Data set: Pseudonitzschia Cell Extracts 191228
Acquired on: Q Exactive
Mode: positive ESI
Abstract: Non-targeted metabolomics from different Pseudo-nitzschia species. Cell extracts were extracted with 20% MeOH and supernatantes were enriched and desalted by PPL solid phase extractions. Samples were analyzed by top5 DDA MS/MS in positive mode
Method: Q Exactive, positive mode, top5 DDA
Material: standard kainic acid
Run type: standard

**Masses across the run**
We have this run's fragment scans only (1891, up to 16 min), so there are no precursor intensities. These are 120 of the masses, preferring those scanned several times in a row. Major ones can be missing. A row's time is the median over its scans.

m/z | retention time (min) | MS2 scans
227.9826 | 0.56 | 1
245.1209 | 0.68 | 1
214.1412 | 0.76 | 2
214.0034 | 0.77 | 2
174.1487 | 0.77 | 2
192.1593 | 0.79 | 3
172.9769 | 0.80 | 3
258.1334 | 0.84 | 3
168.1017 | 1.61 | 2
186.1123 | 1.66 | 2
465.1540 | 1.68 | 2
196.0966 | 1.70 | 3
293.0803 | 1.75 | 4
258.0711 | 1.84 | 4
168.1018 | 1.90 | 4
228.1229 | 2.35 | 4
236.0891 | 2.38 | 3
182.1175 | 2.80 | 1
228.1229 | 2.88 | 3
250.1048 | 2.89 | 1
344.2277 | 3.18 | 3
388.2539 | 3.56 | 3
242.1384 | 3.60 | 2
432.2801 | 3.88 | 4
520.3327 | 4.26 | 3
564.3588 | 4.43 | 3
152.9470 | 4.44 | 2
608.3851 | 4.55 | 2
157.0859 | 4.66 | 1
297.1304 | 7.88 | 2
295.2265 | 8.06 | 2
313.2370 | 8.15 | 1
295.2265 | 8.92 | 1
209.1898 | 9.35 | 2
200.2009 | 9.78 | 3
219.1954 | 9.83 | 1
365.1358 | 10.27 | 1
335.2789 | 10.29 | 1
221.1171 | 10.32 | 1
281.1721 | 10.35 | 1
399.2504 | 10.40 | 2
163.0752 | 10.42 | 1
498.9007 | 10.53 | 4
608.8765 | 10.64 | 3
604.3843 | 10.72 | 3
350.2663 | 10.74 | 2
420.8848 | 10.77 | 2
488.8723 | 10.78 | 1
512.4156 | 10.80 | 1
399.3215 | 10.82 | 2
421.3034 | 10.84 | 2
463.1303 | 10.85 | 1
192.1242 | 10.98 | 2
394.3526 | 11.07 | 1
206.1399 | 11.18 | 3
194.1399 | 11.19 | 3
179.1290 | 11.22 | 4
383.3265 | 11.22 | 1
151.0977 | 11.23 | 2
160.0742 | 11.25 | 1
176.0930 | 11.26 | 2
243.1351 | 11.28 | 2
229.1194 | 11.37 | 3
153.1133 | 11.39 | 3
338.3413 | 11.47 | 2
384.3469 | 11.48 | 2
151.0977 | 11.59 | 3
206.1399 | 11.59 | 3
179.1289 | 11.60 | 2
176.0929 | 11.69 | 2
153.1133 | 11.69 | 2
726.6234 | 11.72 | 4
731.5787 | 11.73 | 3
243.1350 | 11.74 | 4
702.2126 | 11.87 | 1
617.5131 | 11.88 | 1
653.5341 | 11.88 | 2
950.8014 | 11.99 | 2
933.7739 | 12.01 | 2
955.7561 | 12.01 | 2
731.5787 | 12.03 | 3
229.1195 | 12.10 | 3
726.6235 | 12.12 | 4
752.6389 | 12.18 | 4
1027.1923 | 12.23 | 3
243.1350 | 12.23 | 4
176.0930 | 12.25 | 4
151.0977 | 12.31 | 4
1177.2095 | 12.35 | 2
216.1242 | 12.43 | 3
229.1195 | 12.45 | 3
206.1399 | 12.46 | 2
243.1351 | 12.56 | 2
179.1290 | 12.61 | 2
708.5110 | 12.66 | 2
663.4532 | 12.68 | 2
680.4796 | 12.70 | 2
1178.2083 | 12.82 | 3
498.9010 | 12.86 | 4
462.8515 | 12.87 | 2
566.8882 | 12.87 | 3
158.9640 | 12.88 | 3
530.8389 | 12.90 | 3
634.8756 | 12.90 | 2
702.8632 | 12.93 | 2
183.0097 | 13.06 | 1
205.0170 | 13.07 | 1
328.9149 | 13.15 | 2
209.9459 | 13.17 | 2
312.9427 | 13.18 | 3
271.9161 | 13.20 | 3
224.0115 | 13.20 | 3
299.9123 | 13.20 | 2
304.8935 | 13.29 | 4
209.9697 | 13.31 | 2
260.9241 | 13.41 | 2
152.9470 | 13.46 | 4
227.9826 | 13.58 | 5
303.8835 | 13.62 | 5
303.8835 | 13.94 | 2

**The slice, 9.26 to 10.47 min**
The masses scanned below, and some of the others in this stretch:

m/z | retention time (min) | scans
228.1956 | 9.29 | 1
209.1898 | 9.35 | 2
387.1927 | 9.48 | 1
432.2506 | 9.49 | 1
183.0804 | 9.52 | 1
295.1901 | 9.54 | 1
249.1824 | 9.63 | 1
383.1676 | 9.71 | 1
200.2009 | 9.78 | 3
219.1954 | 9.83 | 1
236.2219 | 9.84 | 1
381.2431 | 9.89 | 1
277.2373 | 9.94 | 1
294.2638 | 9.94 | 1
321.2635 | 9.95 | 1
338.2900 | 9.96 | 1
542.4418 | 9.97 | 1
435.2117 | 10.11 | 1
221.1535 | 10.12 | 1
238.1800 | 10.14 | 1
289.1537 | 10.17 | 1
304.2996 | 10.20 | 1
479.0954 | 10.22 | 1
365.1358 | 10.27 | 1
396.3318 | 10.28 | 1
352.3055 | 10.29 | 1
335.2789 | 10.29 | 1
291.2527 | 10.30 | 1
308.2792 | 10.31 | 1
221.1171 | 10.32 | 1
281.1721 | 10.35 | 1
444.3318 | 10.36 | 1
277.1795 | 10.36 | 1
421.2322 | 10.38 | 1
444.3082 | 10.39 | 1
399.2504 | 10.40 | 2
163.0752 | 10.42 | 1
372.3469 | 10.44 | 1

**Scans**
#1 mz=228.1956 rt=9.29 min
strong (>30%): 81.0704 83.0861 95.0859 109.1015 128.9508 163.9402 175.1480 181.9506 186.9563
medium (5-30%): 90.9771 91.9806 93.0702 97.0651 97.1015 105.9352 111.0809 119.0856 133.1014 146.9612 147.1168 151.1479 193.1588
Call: Ion formula C13H26NO2+; adduct and structure open.
Peak formulas, by exact mass:
  81.0704 C6H9+ (loss of C7H17NO2)
  83.0861 C6H11+ (loss of C7H15NO2)
  93.0702 C7H9+
  95.0859 C7H11+ (loss of C6H15NO2)
  97.0651 C6H9O+ (loss of C7H17NO)
  97.1015 C7H13+ (loss of C6H13NO2)
  109.1015 C8H13+ (loss of C5H13NO2)
  111.0809 C7H11O+ (loss of C6H15NO)
  119.0856 C9H11+
  133.1014 C10H13+
  147.1168 C11H15+
  151.1479 C11H19+ (loss of C2H7NO2)
  175.1480 C13H19+ (loss of 2 H2O + NH3)
  193.1588 C13H21O+ (loss of H2O + NH3)

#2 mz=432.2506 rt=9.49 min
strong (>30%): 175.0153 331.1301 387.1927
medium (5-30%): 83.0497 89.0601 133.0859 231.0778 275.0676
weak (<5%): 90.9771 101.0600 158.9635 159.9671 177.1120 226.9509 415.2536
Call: No confident match or formula.

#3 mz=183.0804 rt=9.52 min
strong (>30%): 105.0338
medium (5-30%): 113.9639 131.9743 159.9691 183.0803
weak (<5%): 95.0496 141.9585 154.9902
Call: Best structure, with high confidence: Benzophenone, O=C(c1ccccc1)c1ccccc1 (C13H10O, [M+H]+). Likely class: Benzene and substituted derivatives.
Peak formulas, by exact mass:
  105.0338 C7H5O+ benzoyl
  183.0803 C13H11O+ precursor
Candidates for C13H10O [M+H]+, with the chance of each:
  Benzophenone, O=C(c1ccccc1)c1ccccc1 (0.94)
  something else (0.06)

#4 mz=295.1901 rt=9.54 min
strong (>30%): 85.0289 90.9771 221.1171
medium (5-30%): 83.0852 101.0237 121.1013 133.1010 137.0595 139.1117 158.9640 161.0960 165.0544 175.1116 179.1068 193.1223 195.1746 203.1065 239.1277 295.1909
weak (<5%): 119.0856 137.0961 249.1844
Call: Ion formula C17H27O4+; adduct and structure open.
Peak formulas, by exact mass:
  83.0852 C6H11+
  85.0289 C4H5O2+
  101.0237 C4H5O3+ (loss of C13H22O)
  121.1013 C9H13+ (loss of C8H14O4)
  133.1010 C10H13+ (loss of C7H14O4)
  137.0595 C8H9O2+ (loss of C9H18O2)
  139.1117 C9H15O+ (loss of C8H12O3)
  161.0960 C11H13O+ (loss of C6H14O3)
  165.0544 C9H9O3+ (loss of C8H18O)
  175.1116 C12H15O+ (loss of C5H12O3)
  179.1068 C11H15O2+ (loss of C6H12O2)
  193.1223 C12H17O2+ (loss of C5H10O2)
  195.1746 C13H23O+ (loss of C4H4O3)
  221.1171 C13H17O3+ (loss of C4H10O)
  239.1277 C13H19O4+ (loss of C4H8)
  295.1909 C17H27O4+ precursor

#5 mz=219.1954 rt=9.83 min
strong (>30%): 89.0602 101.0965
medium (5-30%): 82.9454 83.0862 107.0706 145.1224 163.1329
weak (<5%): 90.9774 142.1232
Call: Ion formula C12H27O3+; adduct and structure open. Likely class: Organooxygen compounds.
Peak formulas, by exact mass:
  83.0862 C6H11+
  101.0965 C6H13O+ (loss of C6H14O2)
  107.0706 C4H11O3+ (loss of C8H16)
  145.1224 C8H17O2+ (loss of C4H10O)
  163.1329 C8H19O3+ (loss of C4H8)

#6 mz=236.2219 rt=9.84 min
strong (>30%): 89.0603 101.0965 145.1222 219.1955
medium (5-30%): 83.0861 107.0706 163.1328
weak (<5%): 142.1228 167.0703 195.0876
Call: [M+NH4]+ of C12H26O3, probably 1-[2-(2-butoxyethoxy)ethoxy]butane, CCCCOCCOCCOCCCC. Likely class: Organooxygen compounds.
Peak formulas, by exact mass:
  83.0861 C6H11+
  101.0965 C6H13O+
  107.0706 C4H11O3+ (loss of C8H19N)
  163.1328 C8H19O3+ (loss of C4H11N)
  219.1955 C12H27O3+ (loss of NH3)
Candidates for C12H26O3 [M+NH4]+, with the chance of each:
  1-[2-(2-butoxyethoxy)ethoxy]butane, CCCCOCCOCCOCCCC (0.80)
  something else (0.20)

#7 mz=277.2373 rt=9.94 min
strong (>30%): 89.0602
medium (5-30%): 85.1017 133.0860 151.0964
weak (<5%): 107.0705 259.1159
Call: Ion formula C15H33O4+; adduct and structure open. Likely class: Organooxygen compounds.
Peak formulas, by exact mass:
  85.1017 C6H13+ (loss of C9H20O4)
  107.0705 C4H11O3+ (loss of C11H22O)
  151.0964 C6H15O4+ (loss of C9H18)

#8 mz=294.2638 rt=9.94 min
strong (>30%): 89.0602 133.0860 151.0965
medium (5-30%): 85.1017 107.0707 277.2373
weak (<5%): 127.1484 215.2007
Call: Ion C15H36NO4+, likely [M+NH4]+ of C15H32O4; structure open.
Peak formulas, by exact mass:
  85.1017 C6H13+
  107.0707 C4H11O3+ (loss of C11H25NO)
  151.0965 C6H15O4+ (loss of C9H21N)
  215.2007 C13H27O2+
  277.2373 C15H33O4+ (loss of NH3)
Candidates for C15H32O4 [M+NH4]+, with the chance of each:
  2-[2-(2-nonoxyethoxy)ethoxy]ethanol, CCCCCCCCCOCCOCCOCCO (0.45)
  2-[2-[2-(7-methyloctoxy)ethoxy]ethoxy]ethanol, CC(C)CCCCCCOCCOCCOCCO (0.04)
  something else (0.51)

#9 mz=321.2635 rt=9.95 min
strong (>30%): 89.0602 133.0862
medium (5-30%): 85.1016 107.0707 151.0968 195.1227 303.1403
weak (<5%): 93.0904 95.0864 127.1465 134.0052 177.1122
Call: Ion formula C17H37O5+; adduct and structure open. Likely class: Organooxygen compounds.
Peak formulas, by exact mass:
  85.1016 C6H13+
  107.0707 C4H11O3+
  151.0968 C6H15O4+ (loss of C11H22O)
  195.1227 C8H19O5+ (loss of C9H18)

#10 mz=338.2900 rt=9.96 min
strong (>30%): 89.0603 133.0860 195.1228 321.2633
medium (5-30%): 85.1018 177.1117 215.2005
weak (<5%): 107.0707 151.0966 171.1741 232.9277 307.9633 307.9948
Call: Ion C17H40NO5+, likely [M+NH4]+ of C17H36O5; structure open. Likely class: Organooxygen compounds.
Peak formulas, by exact mass:
  85.1018 C6H13+
  107.0707 C4H11O3+
  151.0966 C6H15O4+ (loss of C11H25NO)
  195.1228 C8H19O5+ (loss of C9H21N)
Candidates for C17H36O5 [M+NH4]+, with the chance of each:
  2-[2-[2-(2-nonoxyethoxy)ethoxy]ethoxy]ethanol, CCCCCCCCCOCCOCCOCCOCCO (0.34)
  2-[2-[2-[2-(7-methyloctoxy)ethoxy]ethoxy]ethoxy]ethanol, CC(C)CCCCCCOCCOCCOCCOCCO (0.06)
  something else (0.60)

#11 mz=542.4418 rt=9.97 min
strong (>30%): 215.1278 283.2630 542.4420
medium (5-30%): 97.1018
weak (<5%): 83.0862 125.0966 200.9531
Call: Best ion formula, uncertain: C31H60NO6+.
Peak formulas, by exact mass:
  97.1018 C7H13+
  125.0966 C8H13O+
  215.1278 C11H19O4+
  283.2630 C18H35O2+
  542.4420 C31H60NO6+ precursor
Candidates for C31H60NO6 [M]+, with the chance of each:
  CCCCCCCCCCCCCCCC(=O)OCC[N+](C)(C)CCOC(=O)CCCCCCCC(=O)O (in silico) (0.15)
  something else (0.85)

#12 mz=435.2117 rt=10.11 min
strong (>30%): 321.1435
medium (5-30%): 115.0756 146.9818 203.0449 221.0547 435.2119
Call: Ion C18H37NaO8P+, likely [M+Na]+ of C18H37O8P; structure open.

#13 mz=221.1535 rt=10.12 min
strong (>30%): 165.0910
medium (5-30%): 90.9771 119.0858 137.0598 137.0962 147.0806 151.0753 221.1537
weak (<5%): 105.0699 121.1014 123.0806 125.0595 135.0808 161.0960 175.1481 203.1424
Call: Ion formula C14H21O2+; adduct and structure open.
Peak formulas, by exact mass:
  119.0858 C9H11+ (loss of C5H10O2)
  137.0598 C8H9O2+ (loss of C6H12)
  137.0962 C9H13O+ (loss of C5H8O)
  147.0806 C10H11O+ (loss of C4H10O)
  151.0753 C9H11O2+ (loss of C5H10)
  165.0910 C10H13O2+ (loss of C4H8)
  175.1481 C13H19+ (loss of CH2O2)
  221.1537 C14H21O2+ precursor

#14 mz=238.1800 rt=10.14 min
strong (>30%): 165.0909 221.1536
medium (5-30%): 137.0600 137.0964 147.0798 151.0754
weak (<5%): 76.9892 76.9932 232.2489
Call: Ion formula C14H24NO2+; adduct and structure open.
Peak formulas, by exact mass:
  137.0600 C8H9O2+ (loss of C6H15N)
  137.0964 C9H13O+ (loss of C5H11NO)
  151.0754 C9H11O2+ (loss of C5H13N)
  165.0909 C10H13O2+ (loss of C4H11N)
  221.1536 C14H21O2+ (loss of NH3)

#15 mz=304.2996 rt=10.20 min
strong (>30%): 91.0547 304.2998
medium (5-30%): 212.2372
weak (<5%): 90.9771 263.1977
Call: Ion formula C21H38N+; adduct and structure open. Likely class: Benzene and substituted derivatives.
Peak formulas, by exact mass:
  91.0547 C7H7+
  212.2372 C14H30N+ (loss of C7H8)
  304.2998 C21H38N+ precursor

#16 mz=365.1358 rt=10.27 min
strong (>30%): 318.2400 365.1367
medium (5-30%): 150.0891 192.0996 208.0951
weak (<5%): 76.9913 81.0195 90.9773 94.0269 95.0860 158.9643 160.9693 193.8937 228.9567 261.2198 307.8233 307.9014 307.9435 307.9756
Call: Ion formula C20H22NaO5+; adduct and structure open. Another ion of the same compound would help confirm this.

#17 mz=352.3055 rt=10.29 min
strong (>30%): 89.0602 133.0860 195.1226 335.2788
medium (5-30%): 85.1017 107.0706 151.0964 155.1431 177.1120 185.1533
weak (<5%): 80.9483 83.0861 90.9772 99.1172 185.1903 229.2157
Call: Ion C18H42NO5+, likely [M+NH4]+ of C18H38O5; structure open.
Peak formulas, by exact mass:
  85.1017 C6H13+
  107.0706 C4H11O3+
  151.0964 C6H15O4+
  155.1431 C10H19O+
  185.1533 C11H21O2+
  195.1226 C8H19O5+ (loss of C10H23N)
Candidates for C18H38O5 [M+NH4]+, with the chance of each:
  2-[2-[2-(2-decoxyethoxy)ethoxy]ethoxy]ethanol, CCCCCCCCCCOCCOCCOCCOCCO (0.37)
  2-[2-[2-[2-(8-methylnonoxy)ethoxy]ethoxy]ethoxy]ethanol, CC(C)CCCCCCCOCCOCCOCCOCCO (0.05)
  something else (0.58)

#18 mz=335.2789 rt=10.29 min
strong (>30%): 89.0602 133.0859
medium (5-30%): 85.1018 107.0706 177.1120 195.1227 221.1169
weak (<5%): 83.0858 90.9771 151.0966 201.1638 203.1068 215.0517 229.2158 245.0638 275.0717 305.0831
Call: Comes out with scan 17, and together they fit one molecule, C18H38O5, as [M+NH4]+ there and [M+H]+ here. So this ion is probably C18H39O5+.
Peak formulas, by exact mass:
  85.1018 C6H13+
  107.0706 C4H11O3+
  151.0966 C6H15O4+ (loss of C12H24O)
  195.1227 C8H19O5+ (loss of C10H20)
Candidates for C18H38O5 [M+H]+, with the chance of each:
  2-[2-[2-(2-decoxyethoxy)ethoxy]ethoxy]ethanol, CCCCCCCCCCOCCOCCOCCOCCO (0.45)
  2-[2-[2-[2-(3-methylnonoxy)ethoxy]ethoxy]ethoxy]ethanol, CCCCCCC(C)CCOCCOCCOCCOCCO (0.04)
  something else (0.51)

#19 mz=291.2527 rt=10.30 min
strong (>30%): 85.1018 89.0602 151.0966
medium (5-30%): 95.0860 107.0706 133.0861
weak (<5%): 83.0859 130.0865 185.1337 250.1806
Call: Ion formula C16H35O4+; adduct and structure open. Likely class: Organooxygen compounds.
Peak formulas, by exact mass:
  85.1018 C6H13+
  95.0860 C7H11+
  107.0706 C4H11O3+ (loss of C12H24O)
  151.0966 C6H15O4+ (loss of C10H20)

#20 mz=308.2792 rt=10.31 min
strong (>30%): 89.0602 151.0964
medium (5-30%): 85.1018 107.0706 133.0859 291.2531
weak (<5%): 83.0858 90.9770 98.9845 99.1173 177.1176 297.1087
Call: [M+NH4]+ of C16H34O4; a weak lead is 2-[2-(2-decoxyethoxy)ethoxy]ethanol, CCCCCCCCCCOCCOCCOCCO or something close to it. Likely class: Organooxygen compounds.
Peak formulas, by exact mass:
  85.1018 C6H13+
  107.0706 C4H11O3+
  151.0964 C6H15O4+ (loss of C10H23N)
  291.2531 C16H35O4+ (loss of NH3)

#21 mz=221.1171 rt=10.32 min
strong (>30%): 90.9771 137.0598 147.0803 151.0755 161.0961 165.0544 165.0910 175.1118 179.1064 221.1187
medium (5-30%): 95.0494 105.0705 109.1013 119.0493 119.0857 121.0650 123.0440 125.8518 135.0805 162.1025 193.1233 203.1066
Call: Ion C13H17O3+, likely [M+H]+ of C13H16O3; structure open.
Peak formulas, by exact mass:
  95.0494 C6H7O+ (loss of C7H10O2)
  105.0705 C8H9+ (loss of C5H8O3)
  109.1013 C8H13+ (loss of C5H4O3)
  119.0493 C8H7O+ (loss of C5H10O2)
  119.0857 C9H11+ (loss of C4H6O3)
  121.0650 C8H9O+ (loss of C5H8O2)
  123.0440 C7H7O2+ (loss of C6H10O)
  135.0805 C9H11O+ (loss of C4H6O2)
  137.0598 C8H9O2+ (loss of C5H8O)
  147.0803 C10H11O+ (loss of C3H6O2)
  151.0755 C9H11O2+ (loss of C4H6O)
  161.0961 C11H13O+ (loss of C2H4O2)
  165.0544 C9H9O3+ (loss of C4H8)
  165.0910 C10H13O2+ (loss of C3H4O)
  175.1118 C12H15O+ (loss of CH2O2)
  179.1064 C11H15O2+ (loss of C2H2O)
  193.1233 C12H17O2+ (loss of CO)
  203.1066 C13H15O2+ (loss of H2O)
  221.1187 C13H17O3+ precursor
Candidates for C13H16O3 [M+H]+, with the chance of each:
  CC(=O)C=CC12OC1(C)C=CC(=O)C2(C)C (0.15)
  7-tert-butyl-1-oxaspiro[4.5]deca-6,9-diene-2,8-dione, CC(C)(C)C1=CC2(C=CC1=O)CCC(=O)O2 (0.05)
  something else (0.80)

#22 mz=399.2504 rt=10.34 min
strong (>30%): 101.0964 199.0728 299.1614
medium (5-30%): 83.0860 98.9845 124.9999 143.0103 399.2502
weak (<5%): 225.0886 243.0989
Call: Ion formula C18H40O7P+; adduct and structure open.
Peak formulas, by exact mass:
  83.0860 C6H11+
  98.9845 H4O4P+
  101.0964 C6H13O+
  124.9999 C2H6O4P+
  143.0103 C2H8O5P+
  199.0728 C6H16O5P+
  399.2502 C18H40O7P+ precursor

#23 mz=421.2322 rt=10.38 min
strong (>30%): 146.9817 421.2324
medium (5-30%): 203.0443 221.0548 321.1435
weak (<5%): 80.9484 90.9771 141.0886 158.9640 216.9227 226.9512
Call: Ion C18H39NaO7P+, likely [M+Na]+ of C18H39O7P; structure open. Likely class: Organic phosphoric acids and derivatives.
Peak formulas, by exact mass:
  141.0886 C6H14NaO2+
  146.9817 C2H5NaO4P+
  203.0443 C6H13NaO4P+
  221.0548 C6H15NaO5P+
  421.2324 C18H39NaO7P+ precursor
Candidates for C18H39O7P [M+Na]+, with the chance of each:
  Tri(butoxyethyl)phosphate, CCCCOCCOP(=O)(OCCOCCCC)OCCOCCCC (0.17)
  something else (0.83)

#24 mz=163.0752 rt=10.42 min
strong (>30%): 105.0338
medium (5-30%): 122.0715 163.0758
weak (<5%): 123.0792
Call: Ion C10H11O2+, likely [M+H]+ of C10H10O2; structure open.
Peak formulas, by exact mass:
  105.0338 C7H5O+ (loss of C3H6O)
  163.0758 C10H11O2+ precursor
Candidates for C10H10O2 [M+H]+, with the chance of each:
  Benzoylacetone, CC(=O)CC(=O)c1ccccc1 (0.41)
  Allyl benzoate, C=CCOC(=O)c1ccccc1 (0.13)
  1-(7-methoxycyclohepta-1,3,4,6-tetraen-1-yl)ethanone, COC1=CC=C=CC=C1C(C)=O (0.11)
  something else (0.35)

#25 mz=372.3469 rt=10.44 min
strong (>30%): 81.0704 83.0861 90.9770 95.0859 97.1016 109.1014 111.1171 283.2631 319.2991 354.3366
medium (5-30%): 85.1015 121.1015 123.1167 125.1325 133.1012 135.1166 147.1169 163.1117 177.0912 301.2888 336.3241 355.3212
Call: Ion formula C22H46NO3+; adduct and structure open.
Peak formulas, by exact mass:
  81.0704 C6H9+
  83.0861 C6H11+
  85.1015 C6H13+
  95.0859 C7H11+
  97.1016 C7H13+
  109.1014 C8H13+
  111.1171 C8H15+
  121.1015 C9H13+
  123.1167 C9H15+
  125.1325 C9H17+
  133.1012 C10H13+
  135.1166 C10H15+
  147.1169 C11H15+
  163.1117 C11H15O+
  283.2631 C18H35O2+ (loss of C4H11NO)
  301.2888 C22H37+
  354.3366 C22H44NO2+ (loss of H2O)
  355.3212 C22H43O3+ (loss of NH3)

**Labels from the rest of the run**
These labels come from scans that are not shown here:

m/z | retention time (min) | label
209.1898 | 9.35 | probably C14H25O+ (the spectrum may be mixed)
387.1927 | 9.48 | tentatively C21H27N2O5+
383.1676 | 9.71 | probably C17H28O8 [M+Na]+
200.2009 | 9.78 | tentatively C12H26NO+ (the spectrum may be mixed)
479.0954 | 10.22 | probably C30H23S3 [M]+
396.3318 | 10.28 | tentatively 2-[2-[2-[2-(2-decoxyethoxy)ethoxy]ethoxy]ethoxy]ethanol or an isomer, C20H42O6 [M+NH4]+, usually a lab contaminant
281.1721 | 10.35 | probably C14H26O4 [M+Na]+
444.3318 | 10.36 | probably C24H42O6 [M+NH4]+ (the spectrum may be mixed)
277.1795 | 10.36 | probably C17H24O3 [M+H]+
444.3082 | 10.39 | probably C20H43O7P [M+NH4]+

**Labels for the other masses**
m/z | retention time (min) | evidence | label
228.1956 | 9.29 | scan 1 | C13H26NO2+
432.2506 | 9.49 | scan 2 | unknown
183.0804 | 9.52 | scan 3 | Benzophenone, C13H10O [M+H]+, usually a lab contaminant
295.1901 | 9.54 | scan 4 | C17H27O4+
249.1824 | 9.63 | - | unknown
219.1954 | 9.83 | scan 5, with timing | probably [M+H]+ of the molecule that gives 236.2219 (likely 1-[2-(2-butoxyethoxy)ethoxy]butane), usually a lab contaminant
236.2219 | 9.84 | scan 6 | likely 1-[2-(2-butoxyethoxy)ethoxy]butane, C12H26O3 [M+NH4]+, usually a lab contaminant
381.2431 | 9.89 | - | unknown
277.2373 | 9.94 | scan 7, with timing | probably [M+H]+ of the molecule that gives 294.2638 (C15H32O4)
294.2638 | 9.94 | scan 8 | probably C15H32O4 [M+NH4]+
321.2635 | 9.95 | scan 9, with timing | probably [M+H]+ of the molecule that gives 338.2900 (C17H36O5)
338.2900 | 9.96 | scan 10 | probably C17H36O5 [M+NH4]+
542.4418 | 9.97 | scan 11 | tentatively C31H60NO6+
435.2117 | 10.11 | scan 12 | probably C18H37O8P [M+Na]+
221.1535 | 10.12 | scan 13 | C14H21O2+
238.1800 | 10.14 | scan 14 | C14H24NO2+
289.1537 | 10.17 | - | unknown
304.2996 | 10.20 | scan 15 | C21H38N+
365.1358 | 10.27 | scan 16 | probably C20H22NaO5+
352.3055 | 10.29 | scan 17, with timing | probably [M+NH4]+ of the molecule that gives 335.2789 (C18H38O5)
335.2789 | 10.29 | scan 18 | probably C18H38O5 [M+H]+
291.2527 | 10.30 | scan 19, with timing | probably [M+H]+ of the molecule that gives 308.2792 (tentatively 2-[2-(2-decoxyethoxy)ethoxy]ethanol or an isomer), usually a lab contaminant
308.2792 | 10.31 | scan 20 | tentatively 2-[2-(2-decoxyethoxy)ethoxy]ethanol or an isomer, C16H34O4 [M+NH4]+, usually a lab contaminant
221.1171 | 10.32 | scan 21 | probably C13H16O3 [M+H]+
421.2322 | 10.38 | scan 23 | probably C18H39O7P [M+Na]+
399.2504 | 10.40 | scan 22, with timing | probably [M+H]+ of the molecule that gives 421.2322 (C18H39O7P)
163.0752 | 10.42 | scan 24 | probably C10H10O2 [M+H]+
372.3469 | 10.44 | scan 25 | C22H46NO3+

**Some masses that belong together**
- At 9.84 min, 2 masses probably come from one molecule, likely 1-[2-(2-butoxyethoxy)ethoxy]butane (C12H26O3), usually a lab contaminant: 236.2219 [M+NH4]+ and 219.1954 [M+H]+.
- At 9.94 min, 2 masses probably come from one molecule, C15H32O4: 294.2638 [M+NH4]+ and 277.2373 [M+H]+.
- At 9.96 min, 2 masses probably come from one molecule, C17H36O5: 338.2900 [M+NH4]+ and 321.2635 [M+H]+.
- At 10.29 min, 2 masses probably come from one molecule, C18H38O5: 335.2789 [M+H]+ and 352.3055 [M+NH4]+.
- At 10.31 min, 2 masses probably come from one molecule, tentatively 2-[2-(2-decoxyethoxy)ethoxy]ethanol or an isomer (C16H34O4), usually a lab contaminant: 308.2792 [M+NH4]+ and 291.2527 [M+H]+.
- At 10.38 min, 2 masses probably come from one molecule, C18H39O7P: 421.2322 [M+Na]+ and 399.2504 [M+H]+.